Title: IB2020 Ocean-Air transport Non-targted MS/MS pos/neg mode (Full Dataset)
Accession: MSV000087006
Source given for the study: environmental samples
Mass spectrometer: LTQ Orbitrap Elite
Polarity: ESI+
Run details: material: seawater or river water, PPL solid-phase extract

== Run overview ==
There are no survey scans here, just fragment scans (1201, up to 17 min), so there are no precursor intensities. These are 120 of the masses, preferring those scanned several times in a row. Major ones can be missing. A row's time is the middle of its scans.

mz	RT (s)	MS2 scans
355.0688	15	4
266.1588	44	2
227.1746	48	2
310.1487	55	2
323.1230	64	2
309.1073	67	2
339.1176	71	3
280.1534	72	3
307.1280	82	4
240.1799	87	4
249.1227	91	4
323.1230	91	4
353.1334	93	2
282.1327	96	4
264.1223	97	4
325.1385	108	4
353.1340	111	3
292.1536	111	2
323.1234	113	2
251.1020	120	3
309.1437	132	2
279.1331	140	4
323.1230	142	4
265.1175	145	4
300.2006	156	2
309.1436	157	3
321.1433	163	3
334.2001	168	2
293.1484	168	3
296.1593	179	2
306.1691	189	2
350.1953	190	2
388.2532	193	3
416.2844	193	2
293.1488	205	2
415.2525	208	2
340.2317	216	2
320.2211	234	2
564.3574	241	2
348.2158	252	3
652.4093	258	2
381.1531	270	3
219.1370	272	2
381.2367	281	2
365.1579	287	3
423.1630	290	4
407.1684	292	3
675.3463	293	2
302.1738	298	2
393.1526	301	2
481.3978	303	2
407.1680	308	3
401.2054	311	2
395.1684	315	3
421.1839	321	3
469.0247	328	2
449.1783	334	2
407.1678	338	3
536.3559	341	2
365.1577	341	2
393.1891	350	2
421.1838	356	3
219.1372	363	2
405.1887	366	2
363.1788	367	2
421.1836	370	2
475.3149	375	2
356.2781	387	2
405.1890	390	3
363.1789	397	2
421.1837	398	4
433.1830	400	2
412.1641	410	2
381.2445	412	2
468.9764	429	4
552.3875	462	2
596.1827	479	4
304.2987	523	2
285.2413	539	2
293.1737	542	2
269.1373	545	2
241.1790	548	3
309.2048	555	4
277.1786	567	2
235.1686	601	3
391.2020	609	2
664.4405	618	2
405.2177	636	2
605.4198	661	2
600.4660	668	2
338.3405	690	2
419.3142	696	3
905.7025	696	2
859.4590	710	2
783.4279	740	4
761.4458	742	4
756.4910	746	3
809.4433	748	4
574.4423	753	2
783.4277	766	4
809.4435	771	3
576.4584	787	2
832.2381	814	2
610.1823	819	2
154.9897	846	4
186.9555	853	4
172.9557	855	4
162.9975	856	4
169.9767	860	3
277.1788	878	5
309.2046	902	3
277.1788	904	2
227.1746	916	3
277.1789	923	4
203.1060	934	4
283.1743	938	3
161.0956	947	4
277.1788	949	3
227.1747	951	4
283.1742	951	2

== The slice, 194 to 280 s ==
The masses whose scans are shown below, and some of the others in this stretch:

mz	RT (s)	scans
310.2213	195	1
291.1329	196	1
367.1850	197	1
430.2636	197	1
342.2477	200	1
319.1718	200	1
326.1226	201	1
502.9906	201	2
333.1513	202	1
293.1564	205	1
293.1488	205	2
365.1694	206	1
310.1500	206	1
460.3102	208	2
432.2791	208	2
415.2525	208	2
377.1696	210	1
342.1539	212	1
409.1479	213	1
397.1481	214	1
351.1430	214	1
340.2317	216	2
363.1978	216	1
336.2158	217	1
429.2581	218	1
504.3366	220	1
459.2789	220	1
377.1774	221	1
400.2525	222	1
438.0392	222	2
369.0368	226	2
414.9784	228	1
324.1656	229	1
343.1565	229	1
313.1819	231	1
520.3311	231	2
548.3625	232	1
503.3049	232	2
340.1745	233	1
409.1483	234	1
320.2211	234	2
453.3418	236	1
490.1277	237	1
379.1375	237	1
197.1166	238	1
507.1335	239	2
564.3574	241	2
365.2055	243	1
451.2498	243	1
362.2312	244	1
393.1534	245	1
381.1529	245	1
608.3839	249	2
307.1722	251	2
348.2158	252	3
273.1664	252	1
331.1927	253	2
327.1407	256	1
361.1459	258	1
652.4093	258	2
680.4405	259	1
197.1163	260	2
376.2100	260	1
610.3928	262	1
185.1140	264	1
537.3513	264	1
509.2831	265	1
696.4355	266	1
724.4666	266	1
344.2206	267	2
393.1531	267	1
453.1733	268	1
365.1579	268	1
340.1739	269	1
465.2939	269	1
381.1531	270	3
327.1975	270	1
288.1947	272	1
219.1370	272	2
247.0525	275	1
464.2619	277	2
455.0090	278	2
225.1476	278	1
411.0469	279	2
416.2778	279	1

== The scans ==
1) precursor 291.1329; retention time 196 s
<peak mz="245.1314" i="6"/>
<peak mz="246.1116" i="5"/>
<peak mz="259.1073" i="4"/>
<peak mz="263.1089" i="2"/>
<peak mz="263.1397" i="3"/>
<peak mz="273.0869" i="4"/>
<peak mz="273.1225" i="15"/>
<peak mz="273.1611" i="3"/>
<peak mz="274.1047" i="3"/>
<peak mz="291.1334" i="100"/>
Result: Ion formula C15H19N2O4+; adduct and structure open. A better scan would help confirm this.

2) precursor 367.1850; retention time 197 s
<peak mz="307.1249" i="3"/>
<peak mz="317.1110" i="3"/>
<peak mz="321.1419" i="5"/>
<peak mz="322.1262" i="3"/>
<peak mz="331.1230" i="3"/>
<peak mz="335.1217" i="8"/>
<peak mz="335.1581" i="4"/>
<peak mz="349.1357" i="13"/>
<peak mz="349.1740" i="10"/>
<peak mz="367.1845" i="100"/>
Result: Ion formula probably C21H28NaO4+.

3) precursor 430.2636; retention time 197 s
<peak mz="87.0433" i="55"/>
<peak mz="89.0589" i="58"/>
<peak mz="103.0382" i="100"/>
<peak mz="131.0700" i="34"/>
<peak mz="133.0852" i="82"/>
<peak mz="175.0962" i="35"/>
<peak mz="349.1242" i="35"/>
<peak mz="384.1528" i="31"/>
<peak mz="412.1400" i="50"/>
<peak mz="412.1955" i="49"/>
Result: Ion formula C18H40NO10+; adduct and structure open. A better scan would help confirm this.

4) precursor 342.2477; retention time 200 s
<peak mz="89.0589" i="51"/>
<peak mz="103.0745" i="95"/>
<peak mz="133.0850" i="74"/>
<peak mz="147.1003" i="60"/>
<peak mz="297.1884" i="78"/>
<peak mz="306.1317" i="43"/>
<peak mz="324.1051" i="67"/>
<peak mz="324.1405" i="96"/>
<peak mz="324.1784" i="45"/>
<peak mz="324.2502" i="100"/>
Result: Likely formula C15H32O7 ([M+NH4]+, ion C15H36NO7+).

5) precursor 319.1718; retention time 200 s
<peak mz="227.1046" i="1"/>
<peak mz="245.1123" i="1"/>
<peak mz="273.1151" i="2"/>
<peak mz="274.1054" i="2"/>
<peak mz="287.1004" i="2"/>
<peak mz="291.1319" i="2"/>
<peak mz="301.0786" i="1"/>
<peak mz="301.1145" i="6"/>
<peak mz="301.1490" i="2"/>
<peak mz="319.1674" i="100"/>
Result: Probably not a sample metabolite as such: calcium adduct ion, CaC13H31N2O2S+.

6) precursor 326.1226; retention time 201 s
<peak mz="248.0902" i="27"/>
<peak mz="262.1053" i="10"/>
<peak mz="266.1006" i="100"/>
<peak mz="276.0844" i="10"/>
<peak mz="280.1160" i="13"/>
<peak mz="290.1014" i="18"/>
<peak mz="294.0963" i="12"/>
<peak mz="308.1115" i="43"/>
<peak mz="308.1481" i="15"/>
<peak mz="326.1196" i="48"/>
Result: Tentatively O=C(O)CCCC(NC(Cc1ccc(O)cc1)C(=O)O)C(=O)O or a related isomer (C15H19NO7, [M+H]+).
Possible structures for C15H19NO7 [M+H]+ (probability): O=C(O)CCCC(NC(Cc1ccc(O)cc1)C(=O)O)C(=O)O: 26%; CC(=O)OC(C)C(NC(Cc1ccc(O)cc1)C(=O)O)C(=O)O: 18%; not listed: 56%
Peak assignments: m/z 248.0902 C13H14NO4+ loss of C2H6O3; m/z 262.1053 C14H16NO4+ loss of CH2O2 + H2O; m/z 266.1006 C13H16NO5+ loss of C2H4O2; m/z 276.0844 C14H14NO5+; m/z 280.1160 C14H18NO5+ loss of CH2O2; m/z 308.1115 C15H18NO6+ loss of H2O; m/z 326.1196 C15H20NO7+ precursor

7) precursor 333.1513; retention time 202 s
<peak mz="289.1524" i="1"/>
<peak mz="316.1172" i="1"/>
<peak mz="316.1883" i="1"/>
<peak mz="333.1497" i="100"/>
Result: Ion formula probably C13H26NaO8+. Another ion of the same compound would help confirm this.

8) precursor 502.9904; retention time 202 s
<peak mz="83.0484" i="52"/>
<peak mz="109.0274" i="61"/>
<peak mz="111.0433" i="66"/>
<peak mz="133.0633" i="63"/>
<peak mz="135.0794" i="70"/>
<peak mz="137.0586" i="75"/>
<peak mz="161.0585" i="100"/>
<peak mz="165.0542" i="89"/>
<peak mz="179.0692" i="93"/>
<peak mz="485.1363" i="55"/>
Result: Fragments with one fitting formula: 135.0794 C9H11O+, 133.0633 C9H9O+, 111.0433 C6H7O2+, 109.0274 C6H5O2+, 83.0484 C5H7O+. Formula: undetermined. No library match.

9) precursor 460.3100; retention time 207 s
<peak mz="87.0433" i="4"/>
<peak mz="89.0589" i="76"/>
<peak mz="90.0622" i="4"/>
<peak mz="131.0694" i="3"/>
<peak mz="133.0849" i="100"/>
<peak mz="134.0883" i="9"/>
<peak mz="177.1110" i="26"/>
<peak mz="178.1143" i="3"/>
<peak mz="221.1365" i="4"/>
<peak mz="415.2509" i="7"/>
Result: Tentatively PEG-10EO, CCOCCOCCOCCOCCOCCOCCOCCOCCOCCO (C20H42O10, [M+NH4]+).
Possible structures for C20H42O10 [M+NH4]+ (probability): PEG-10EO, CCOCCOCCOCCOCCOCCOCCOCCOCCOCCO: 55%; not listed: 45%
Peak assignments: m/z 89.0589 C4H9O2+; m/z 133.0849 C6H13O3+; m/z 177.1110 C8H17O4+; m/z 415.2509 C18H39O10+ loss of C2H7N

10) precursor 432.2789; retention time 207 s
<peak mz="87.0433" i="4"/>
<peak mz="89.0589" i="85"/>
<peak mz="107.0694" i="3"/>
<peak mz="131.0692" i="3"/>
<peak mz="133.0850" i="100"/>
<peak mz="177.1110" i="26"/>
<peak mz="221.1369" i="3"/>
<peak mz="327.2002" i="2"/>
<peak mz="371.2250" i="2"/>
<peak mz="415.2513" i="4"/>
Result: Likely Nonaethylene glycol, OCCOCCOCCOCCOCCOCCOCCOCCOCCO (C18H38O10, [M+NH4]+). Class: Organooxygen compounds.
Possible structures for C18H38O10 [M+NH4]+ (probability): Nonaethylene glycol, OCCOCCOCCOCCOCCOCCOCCOCCOCCO: 88%; not listed: 12%
Peak assignments: m/z 89.0589 C4H9O2+ from *CCOCCO; m/z 133.0850 C6H13O3+ from *CCOCCOCCO; m/z 177.1110 C8H17O4+ from *CCOCCOCCOCCO; m/z 415.2513 C18H39O10+ loss of NH3

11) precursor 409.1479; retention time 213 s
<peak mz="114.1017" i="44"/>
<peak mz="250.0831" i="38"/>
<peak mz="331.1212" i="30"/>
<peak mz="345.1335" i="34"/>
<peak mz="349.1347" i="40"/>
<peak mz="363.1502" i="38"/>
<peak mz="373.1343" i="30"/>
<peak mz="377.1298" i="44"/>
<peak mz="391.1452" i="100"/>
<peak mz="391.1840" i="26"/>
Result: Fragments with one fitting formula: 114.1017 C5H12N3+. Formula: undetermined. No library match.

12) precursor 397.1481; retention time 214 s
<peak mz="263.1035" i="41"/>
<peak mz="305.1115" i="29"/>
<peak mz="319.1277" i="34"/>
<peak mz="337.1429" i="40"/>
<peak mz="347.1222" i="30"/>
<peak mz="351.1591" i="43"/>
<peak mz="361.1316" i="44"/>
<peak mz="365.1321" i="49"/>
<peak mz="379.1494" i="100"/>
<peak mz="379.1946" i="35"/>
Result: Reads as metal adduct ion.

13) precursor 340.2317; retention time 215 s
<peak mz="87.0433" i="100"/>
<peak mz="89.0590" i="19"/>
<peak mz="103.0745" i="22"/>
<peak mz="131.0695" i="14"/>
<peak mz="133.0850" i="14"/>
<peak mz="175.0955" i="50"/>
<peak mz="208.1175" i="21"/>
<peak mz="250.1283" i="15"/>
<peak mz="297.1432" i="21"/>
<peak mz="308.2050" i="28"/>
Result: Ion formula probably C15H34NO7+. A better scan would help confirm this.
Peak assignments: m/z 87.0433 C4H7O2+; m/z 89.0590 C4H9O2+; m/z 103.0745 C5H11O2+; m/z 131.0695 C6H11O3+; m/z 133.0850 C6H13O3+; m/z 175.0955 C8H15O4+; m/z 308.2050 C14H30NO6+ loss of CH4O

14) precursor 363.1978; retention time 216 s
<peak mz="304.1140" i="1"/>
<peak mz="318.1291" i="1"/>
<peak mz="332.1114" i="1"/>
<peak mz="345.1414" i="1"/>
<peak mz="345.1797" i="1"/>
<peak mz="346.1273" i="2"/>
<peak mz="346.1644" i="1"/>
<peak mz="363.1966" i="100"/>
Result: Ion formula C15H32NaO8+; adduct and structure open. Another ion of the same compound would help confirm this.

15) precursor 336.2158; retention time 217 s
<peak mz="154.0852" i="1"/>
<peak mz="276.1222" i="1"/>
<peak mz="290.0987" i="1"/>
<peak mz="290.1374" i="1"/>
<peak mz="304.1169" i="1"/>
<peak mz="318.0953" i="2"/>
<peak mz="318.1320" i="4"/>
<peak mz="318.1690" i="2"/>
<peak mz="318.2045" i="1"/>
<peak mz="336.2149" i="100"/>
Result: Probably not a sample metabolite as such: calcium adduct ion, CaC13H34N3O4+.

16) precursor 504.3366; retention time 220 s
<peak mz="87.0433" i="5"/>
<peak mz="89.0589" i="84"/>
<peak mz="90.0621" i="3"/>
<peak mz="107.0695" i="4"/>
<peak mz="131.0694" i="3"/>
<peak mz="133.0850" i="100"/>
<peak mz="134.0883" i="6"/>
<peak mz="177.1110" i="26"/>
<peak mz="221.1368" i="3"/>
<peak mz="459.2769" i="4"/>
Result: Tentatively CCOCCOCCOCCOCCOCCOCCOCCOCCOCCOCCO (C22H46O11, [M+NH4]+).
Possible structures for C22H46O11 [M+NH4]+ (probability): CCOCCOCCOCCOCCOCCOCCOCCOCCOCCOCCO: 64%; OCCOCCOCCOCCOCCCCOCCOCCOCCOCCOCCO: 3%; not listed: 33%
Peak assignments: m/z 87.0433 C4H7O2+; m/z 89.0589 C4H9O2+; m/z 133.0850 C6H13O3+; m/z 177.1110 C8H17O4+

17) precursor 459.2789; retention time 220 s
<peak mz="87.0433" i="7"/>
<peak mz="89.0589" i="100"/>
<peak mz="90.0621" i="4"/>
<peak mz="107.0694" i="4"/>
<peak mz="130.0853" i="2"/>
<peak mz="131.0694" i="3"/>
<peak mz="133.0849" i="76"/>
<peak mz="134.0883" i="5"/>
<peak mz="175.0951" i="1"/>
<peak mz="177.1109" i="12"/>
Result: Likely decaethylene glycol, OCCOCCOCCOCCOCCOCCOCCOCCOCCOCCO (C20H42O11, [M+H]+). Class: Organooxygen compounds.
Possible structures for C20H42O11 [M+H]+ (probability): decaethylene glycol, OCCOCCOCCOCCOCCOCCOCCOCCOCCOCCO: 72%; not listed: 28%
Peak assignments: m/z 87.0433 C4H7O2+; m/z 89.0589 C4H9O2+ from *CCOCCO; m/z 133.0849 C6H13O3+ from *CCOCCOCCO; m/z 177.1109 C8H17O4+ from *CCOCCOCCOCCO

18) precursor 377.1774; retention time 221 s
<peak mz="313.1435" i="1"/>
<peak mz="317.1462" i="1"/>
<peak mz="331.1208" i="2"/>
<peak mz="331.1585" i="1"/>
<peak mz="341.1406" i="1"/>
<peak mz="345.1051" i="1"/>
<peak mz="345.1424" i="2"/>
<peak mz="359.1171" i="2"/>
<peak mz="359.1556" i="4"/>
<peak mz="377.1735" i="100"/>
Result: Reads as metal adduct ion.

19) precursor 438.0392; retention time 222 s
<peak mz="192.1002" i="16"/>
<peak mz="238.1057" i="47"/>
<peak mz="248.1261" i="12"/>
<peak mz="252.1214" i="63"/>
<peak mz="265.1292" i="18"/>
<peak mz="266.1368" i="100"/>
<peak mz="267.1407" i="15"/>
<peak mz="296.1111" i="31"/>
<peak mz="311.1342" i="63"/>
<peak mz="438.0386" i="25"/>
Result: Formula: undetermined. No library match.

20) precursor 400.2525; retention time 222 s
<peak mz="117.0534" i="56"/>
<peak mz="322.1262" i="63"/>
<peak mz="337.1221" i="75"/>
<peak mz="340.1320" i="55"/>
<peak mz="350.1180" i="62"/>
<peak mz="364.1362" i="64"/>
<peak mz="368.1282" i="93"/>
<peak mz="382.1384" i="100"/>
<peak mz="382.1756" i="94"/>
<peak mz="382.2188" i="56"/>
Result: Ion formula C17H38NO9+; adduct and structure open. A better scan would help confirm this.

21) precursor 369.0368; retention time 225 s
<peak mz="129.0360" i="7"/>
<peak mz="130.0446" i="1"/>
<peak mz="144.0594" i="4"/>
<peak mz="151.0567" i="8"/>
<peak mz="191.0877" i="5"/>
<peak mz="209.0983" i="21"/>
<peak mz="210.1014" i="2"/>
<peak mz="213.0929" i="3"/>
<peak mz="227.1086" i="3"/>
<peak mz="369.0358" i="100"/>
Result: Candidate ion formulas, none certain: C16H18O4PS2+, score 0.28; C17H18ClO3S2+, score 0.23. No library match.

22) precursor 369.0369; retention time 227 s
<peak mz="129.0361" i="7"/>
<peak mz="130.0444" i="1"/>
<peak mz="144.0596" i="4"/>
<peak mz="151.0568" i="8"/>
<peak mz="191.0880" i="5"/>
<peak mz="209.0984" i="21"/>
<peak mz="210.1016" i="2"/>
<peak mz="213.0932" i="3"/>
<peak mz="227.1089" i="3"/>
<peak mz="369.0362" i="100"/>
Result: Candidate ion formulas, none certain: C16H18O4PS2+, score 0.17; C17H18ClO3S2+, score 0.09. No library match.

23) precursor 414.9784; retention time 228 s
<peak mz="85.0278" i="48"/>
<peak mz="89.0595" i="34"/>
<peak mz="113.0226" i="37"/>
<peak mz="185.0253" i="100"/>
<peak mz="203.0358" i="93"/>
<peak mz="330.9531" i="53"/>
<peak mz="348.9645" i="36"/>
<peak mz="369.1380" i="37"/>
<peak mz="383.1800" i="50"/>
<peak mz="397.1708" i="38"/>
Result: Fragments with one fitting formula: 113.0226 C5H5O3+, 89.0595 C4H9O2+, 85.0278 C4H5O2+. Commonly read as 89.0595 (polyethylene glycol unit), though other structures fit. Formula: undetermined. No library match.

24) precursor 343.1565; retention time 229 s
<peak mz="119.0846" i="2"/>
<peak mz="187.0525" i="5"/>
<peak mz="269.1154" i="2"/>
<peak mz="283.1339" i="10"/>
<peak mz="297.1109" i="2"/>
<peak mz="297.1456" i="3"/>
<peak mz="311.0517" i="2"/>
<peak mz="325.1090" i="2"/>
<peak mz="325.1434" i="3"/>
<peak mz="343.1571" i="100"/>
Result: Mass differences fit C2H4O2 to 283.1339. Fragments with one fitting formula: 119.0846 C9H11+. Formula: undetermined. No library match.

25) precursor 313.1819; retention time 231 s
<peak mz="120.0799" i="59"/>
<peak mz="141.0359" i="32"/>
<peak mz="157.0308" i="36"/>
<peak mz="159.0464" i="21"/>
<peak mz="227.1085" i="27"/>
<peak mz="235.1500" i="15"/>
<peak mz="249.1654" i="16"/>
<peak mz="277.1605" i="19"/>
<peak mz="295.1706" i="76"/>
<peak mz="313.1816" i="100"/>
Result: Mass differences fit H2O to 295.1706, 2 H2O to 277.1605, CH2O2 + H2O to 249.1654. Formula: undetermined. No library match.

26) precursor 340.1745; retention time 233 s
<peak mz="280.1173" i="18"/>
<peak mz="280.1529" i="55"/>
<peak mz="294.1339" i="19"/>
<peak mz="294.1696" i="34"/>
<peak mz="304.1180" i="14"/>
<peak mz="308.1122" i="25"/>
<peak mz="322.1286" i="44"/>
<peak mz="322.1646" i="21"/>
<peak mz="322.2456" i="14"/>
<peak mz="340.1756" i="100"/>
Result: Mass differences fit C2H4O2 to 280.1529. Formula: undetermined. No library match.

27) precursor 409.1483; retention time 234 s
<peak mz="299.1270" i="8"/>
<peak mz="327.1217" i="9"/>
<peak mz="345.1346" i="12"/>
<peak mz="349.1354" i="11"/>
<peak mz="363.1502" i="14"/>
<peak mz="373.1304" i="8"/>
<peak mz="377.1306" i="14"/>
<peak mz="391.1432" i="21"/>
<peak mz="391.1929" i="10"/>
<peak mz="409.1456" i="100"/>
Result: Ion formula probably C20H25O9+.

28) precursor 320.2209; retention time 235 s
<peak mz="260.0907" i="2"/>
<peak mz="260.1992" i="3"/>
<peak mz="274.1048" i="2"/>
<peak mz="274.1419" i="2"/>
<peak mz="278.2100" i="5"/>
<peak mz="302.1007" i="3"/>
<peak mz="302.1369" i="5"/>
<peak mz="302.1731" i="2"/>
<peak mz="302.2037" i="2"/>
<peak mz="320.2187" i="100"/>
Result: Likely formula C19H29NO3 ([M+H]+, ion C19H30NO3+).

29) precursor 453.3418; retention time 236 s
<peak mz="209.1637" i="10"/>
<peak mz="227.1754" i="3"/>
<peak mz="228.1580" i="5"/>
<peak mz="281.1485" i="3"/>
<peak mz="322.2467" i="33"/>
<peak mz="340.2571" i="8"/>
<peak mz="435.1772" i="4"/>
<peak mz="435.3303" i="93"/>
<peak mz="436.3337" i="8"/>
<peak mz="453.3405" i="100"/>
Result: Tentatively O=C1CCCCCNC(=O)CCCCCNC(=O)CCCCCNC(=O)CCCCCN1 (C24H44N4O4, [M+H]+).
Possible structures for C24H44N4O4 [M+H]+ (probability): O=C1CCCCCNC(=O)CCCCCNC(=O)CCCCCNC(=O)CCCCCN1: 64%; not listed: 36%
Peak assignments: m/z 209.1637 C12H21N2O+; m/z 228.1580 C12H22NO3+; m/z 322.2467 C18H32N3O2+; m/z 340.2571 C18H34N3O3+; m/z 435.3303 C24H43N4O3+ loss of H2O; m/z 453.3405 C24H45N4O4+ precursor

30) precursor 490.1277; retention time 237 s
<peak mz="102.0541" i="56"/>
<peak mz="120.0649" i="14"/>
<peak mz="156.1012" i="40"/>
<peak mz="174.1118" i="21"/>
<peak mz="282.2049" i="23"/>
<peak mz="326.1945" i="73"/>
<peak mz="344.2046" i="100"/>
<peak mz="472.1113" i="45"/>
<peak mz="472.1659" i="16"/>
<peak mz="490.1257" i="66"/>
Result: Fragments with one fitting formula: 174.1118 C8H16NO3+, 156.1012 C8H14NO2+, 120.0649 C4H10NO3+, 102.0541 C4H8NO2+. Formula: undetermined. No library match.

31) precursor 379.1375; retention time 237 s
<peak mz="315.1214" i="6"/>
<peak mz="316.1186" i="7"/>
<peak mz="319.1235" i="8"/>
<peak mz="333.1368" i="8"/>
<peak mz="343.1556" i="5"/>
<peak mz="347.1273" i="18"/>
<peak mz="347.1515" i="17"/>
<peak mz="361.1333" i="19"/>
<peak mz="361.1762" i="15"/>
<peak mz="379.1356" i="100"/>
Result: Ion formula C19H23O8+; adduct and structure open. A better scan would help confirm this.

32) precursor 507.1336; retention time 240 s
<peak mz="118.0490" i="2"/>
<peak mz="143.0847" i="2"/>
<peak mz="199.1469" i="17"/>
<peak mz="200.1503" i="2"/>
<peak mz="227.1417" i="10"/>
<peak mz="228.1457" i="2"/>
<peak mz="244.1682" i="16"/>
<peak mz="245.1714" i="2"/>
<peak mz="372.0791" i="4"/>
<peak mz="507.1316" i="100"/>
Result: Fragments with one fitting formula: 143.0847 C11H11+, 118.0490 C4H8NO3+. Formula: undetermined. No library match.

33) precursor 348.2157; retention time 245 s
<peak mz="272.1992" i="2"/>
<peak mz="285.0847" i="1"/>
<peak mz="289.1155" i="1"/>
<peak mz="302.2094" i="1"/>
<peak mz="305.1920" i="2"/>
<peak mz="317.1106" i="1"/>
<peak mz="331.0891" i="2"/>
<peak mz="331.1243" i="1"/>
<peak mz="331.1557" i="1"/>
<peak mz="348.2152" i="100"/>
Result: Ion formula probably C20H30NO4+.

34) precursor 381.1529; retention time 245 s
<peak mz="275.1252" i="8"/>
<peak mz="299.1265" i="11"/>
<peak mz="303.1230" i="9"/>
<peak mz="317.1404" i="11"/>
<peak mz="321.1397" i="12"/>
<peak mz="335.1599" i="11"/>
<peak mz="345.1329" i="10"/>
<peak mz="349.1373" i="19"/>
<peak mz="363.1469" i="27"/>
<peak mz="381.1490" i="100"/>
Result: Formula: undetermined. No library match.

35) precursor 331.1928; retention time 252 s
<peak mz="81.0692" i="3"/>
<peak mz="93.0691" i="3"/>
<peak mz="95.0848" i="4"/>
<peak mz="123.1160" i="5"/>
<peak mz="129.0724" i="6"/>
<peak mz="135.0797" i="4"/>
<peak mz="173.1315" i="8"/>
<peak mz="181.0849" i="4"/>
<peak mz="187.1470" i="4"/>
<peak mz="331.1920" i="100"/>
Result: Candidate ion formulas, none certain: C17H31O4S+, score 0.66. The first would be C17H30O4S as [M+H]+. Under C17H31O4S+: assigned ions: 187.1470 C14H19+, 181.0849 C10H13O3+, 173.1315 C13H17+, 135.0797 C9H11O+, 129.0724 C7H13S+, 123.1160 C9H15+, 95.0848 C7H11+, 93.0691 C7H9+, 81.0692 C6H9+. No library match.

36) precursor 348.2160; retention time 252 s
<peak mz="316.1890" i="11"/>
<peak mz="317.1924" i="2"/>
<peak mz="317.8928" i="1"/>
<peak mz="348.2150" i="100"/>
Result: Ion formula probably C20H30NO4+.
Peak assignments: m/z 316.1890 C19H26NO3+ loss of CH4O; m/z 348.2150 C20H30NO4+ precursor

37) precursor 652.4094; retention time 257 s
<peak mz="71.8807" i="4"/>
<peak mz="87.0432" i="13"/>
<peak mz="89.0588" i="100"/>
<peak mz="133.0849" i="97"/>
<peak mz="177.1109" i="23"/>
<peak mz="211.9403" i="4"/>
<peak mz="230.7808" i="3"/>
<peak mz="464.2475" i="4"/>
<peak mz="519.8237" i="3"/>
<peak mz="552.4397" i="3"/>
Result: Likely HO-PEG14-OH, OCCOCCOCCOCCOCCOCCOCCOCCOCCOCCOCCOCCOCCOCCO (C28H58O15, [M+NH4]+).
Possible structures for C28H58O15 [M+NH4]+ (probability): HO-PEG14-OH, OCCOCCOCCOCCOCCOCCOCCOCCOCCOCCOCCOCCOCCOCCO: 85%; not listed: 15%
Peak assignments: m/z 87.0432 C4H7O2+; m/z 89.0588 C4H9O2+ from *CCOCCO; m/z 133.0849 C6H13O3+ from *CCOCCOCCO; m/z 177.1109 C8H17O4+ from *CCOCCOCCOCCO

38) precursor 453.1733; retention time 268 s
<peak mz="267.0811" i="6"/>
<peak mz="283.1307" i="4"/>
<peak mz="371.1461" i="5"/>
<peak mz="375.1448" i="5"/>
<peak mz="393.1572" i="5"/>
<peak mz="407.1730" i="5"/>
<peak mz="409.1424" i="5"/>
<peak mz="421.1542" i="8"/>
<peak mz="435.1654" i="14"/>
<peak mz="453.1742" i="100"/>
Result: Ion formula probably C22H29O10+. Another ion of the same compound would help confirm this.

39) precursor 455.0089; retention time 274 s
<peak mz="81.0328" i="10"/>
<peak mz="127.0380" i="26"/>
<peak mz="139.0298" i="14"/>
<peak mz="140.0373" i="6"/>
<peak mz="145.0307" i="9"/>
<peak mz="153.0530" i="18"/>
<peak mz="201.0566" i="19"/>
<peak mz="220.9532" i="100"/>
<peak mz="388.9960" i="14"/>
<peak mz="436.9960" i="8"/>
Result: Fragments with one fitting formula: 153.0530 C8H9O3+, 127.0380 C6H7O3+, 81.0328 C5H5O+. Formula: undetermined. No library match.

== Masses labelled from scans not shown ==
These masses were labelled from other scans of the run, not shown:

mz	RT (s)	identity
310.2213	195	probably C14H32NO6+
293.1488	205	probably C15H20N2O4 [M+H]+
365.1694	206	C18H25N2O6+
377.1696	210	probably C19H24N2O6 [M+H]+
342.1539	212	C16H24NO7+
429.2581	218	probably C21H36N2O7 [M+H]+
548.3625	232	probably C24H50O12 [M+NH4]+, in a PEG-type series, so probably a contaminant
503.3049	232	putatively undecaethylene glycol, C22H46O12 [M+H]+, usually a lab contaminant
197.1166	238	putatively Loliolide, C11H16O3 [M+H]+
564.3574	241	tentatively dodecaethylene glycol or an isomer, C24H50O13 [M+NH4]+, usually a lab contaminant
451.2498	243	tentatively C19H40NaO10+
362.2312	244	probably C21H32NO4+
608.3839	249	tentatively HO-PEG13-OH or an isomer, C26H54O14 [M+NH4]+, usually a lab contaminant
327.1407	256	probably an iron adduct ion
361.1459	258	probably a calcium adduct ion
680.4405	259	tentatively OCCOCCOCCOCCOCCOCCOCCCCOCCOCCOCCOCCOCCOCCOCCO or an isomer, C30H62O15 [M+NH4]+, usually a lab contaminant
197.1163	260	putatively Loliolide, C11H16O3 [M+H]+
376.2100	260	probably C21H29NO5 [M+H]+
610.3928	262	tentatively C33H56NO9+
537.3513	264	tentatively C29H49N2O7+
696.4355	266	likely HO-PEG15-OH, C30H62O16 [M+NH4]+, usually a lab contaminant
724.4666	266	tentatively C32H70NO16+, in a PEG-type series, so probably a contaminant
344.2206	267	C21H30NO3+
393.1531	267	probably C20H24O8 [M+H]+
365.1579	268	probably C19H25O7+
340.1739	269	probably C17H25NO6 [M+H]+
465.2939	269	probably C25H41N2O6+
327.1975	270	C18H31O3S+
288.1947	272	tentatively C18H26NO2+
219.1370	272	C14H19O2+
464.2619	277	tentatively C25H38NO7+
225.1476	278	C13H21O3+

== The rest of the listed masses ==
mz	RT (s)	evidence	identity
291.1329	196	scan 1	probably C15H19N2O4+
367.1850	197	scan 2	tentatively C21H28NaO4+
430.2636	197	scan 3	probably C18H40NO10+
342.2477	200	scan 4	probably C15H32O7 [M+NH4]+
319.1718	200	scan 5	probably a calcium adduct ion
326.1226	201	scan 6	tentatively O=C(O)CCCC(NC(Cc1ccc(O)cc1)C(=O)O)C(=O)O or an isomer, C15H19NO7 [M+H]+
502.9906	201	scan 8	not assigned
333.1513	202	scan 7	tentatively C13H26NaO8+
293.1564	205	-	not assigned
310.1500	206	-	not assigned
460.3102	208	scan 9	tentatively PEG-10EO, C20H42O10 [M+NH4]+, usually a lab contaminant
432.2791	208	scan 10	likely Nonaethylene glycol, C18H38O10 [M+NH4]+, usually a lab contaminant
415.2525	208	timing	probably [M+H]+ of the molecule that gives 432.2791 (likely Nonaethylene glycol), usually a lab contaminant
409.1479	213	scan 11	not assigned
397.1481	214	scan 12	probably a metal adduct ion
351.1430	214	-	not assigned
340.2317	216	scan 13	tentatively C15H34NO7+
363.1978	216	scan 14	probably C15H32NaO8+
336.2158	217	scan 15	probably a calcium adduct ion
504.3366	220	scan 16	tentatively CCOCCOCCOCCOCCOCCOCCOCCOCCOCCOCCO, C22H46O11 [M+NH4]+, usually a lab contaminant
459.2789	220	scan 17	likely decaethylene glycol, C20H42O11 [M+H]+, usually a lab contaminant
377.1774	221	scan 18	probably a metal adduct ion
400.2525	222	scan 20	probably C17H38NO9+
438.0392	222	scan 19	not assigned
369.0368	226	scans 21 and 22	not assigned
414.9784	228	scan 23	not assigned
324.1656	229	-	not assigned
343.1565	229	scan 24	not assigned
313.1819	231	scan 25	not assigned
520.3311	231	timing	probably [M+NH4]+ of the molecule that gives 503.3049 (putatively undecaethylene glycol), usually a lab contaminant
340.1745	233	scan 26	not assigned
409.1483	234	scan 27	tentatively C20H25O9+
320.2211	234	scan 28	probably C19H29NO3 [M+H]+
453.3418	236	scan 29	tentatively O=C1CCCCCNC(=O)CCCCCNC(=O)CCCCCNC(=O)CCCCCN1, C24H44N4O4 [M+H]+, usually a lab contaminant
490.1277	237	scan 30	not assigned
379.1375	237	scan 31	probably C19H23O8+
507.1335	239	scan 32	not assigned
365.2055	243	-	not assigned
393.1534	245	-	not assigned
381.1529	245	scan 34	not assigned
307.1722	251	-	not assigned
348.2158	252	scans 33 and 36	tentatively C20H30NO4+
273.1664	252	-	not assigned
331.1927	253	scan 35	not assigned
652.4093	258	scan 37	likely HO-PEG14-OH, C28H58O15 [M+NH4]+, usually a lab contaminant
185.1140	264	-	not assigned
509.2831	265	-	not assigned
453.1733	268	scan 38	tentatively C22H29O10+
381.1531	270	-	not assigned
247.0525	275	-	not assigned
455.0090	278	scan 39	not assigned
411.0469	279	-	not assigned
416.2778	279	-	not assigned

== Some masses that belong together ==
- At 208 s, 2 masses probably come from one molecule, likely Nonaethylene glycol (C18H38O10), usually a lab contaminant: 432.2791 [M+NH4]+ and 415.2525 [M+H]+.
- At 232 s, 2 masses probably come from one molecule, putatively undecaethylene glycol (C22H46O12), usually a lab contaminant: 503.3049 [M+H]+ and 520.3311 [M+NH4]+.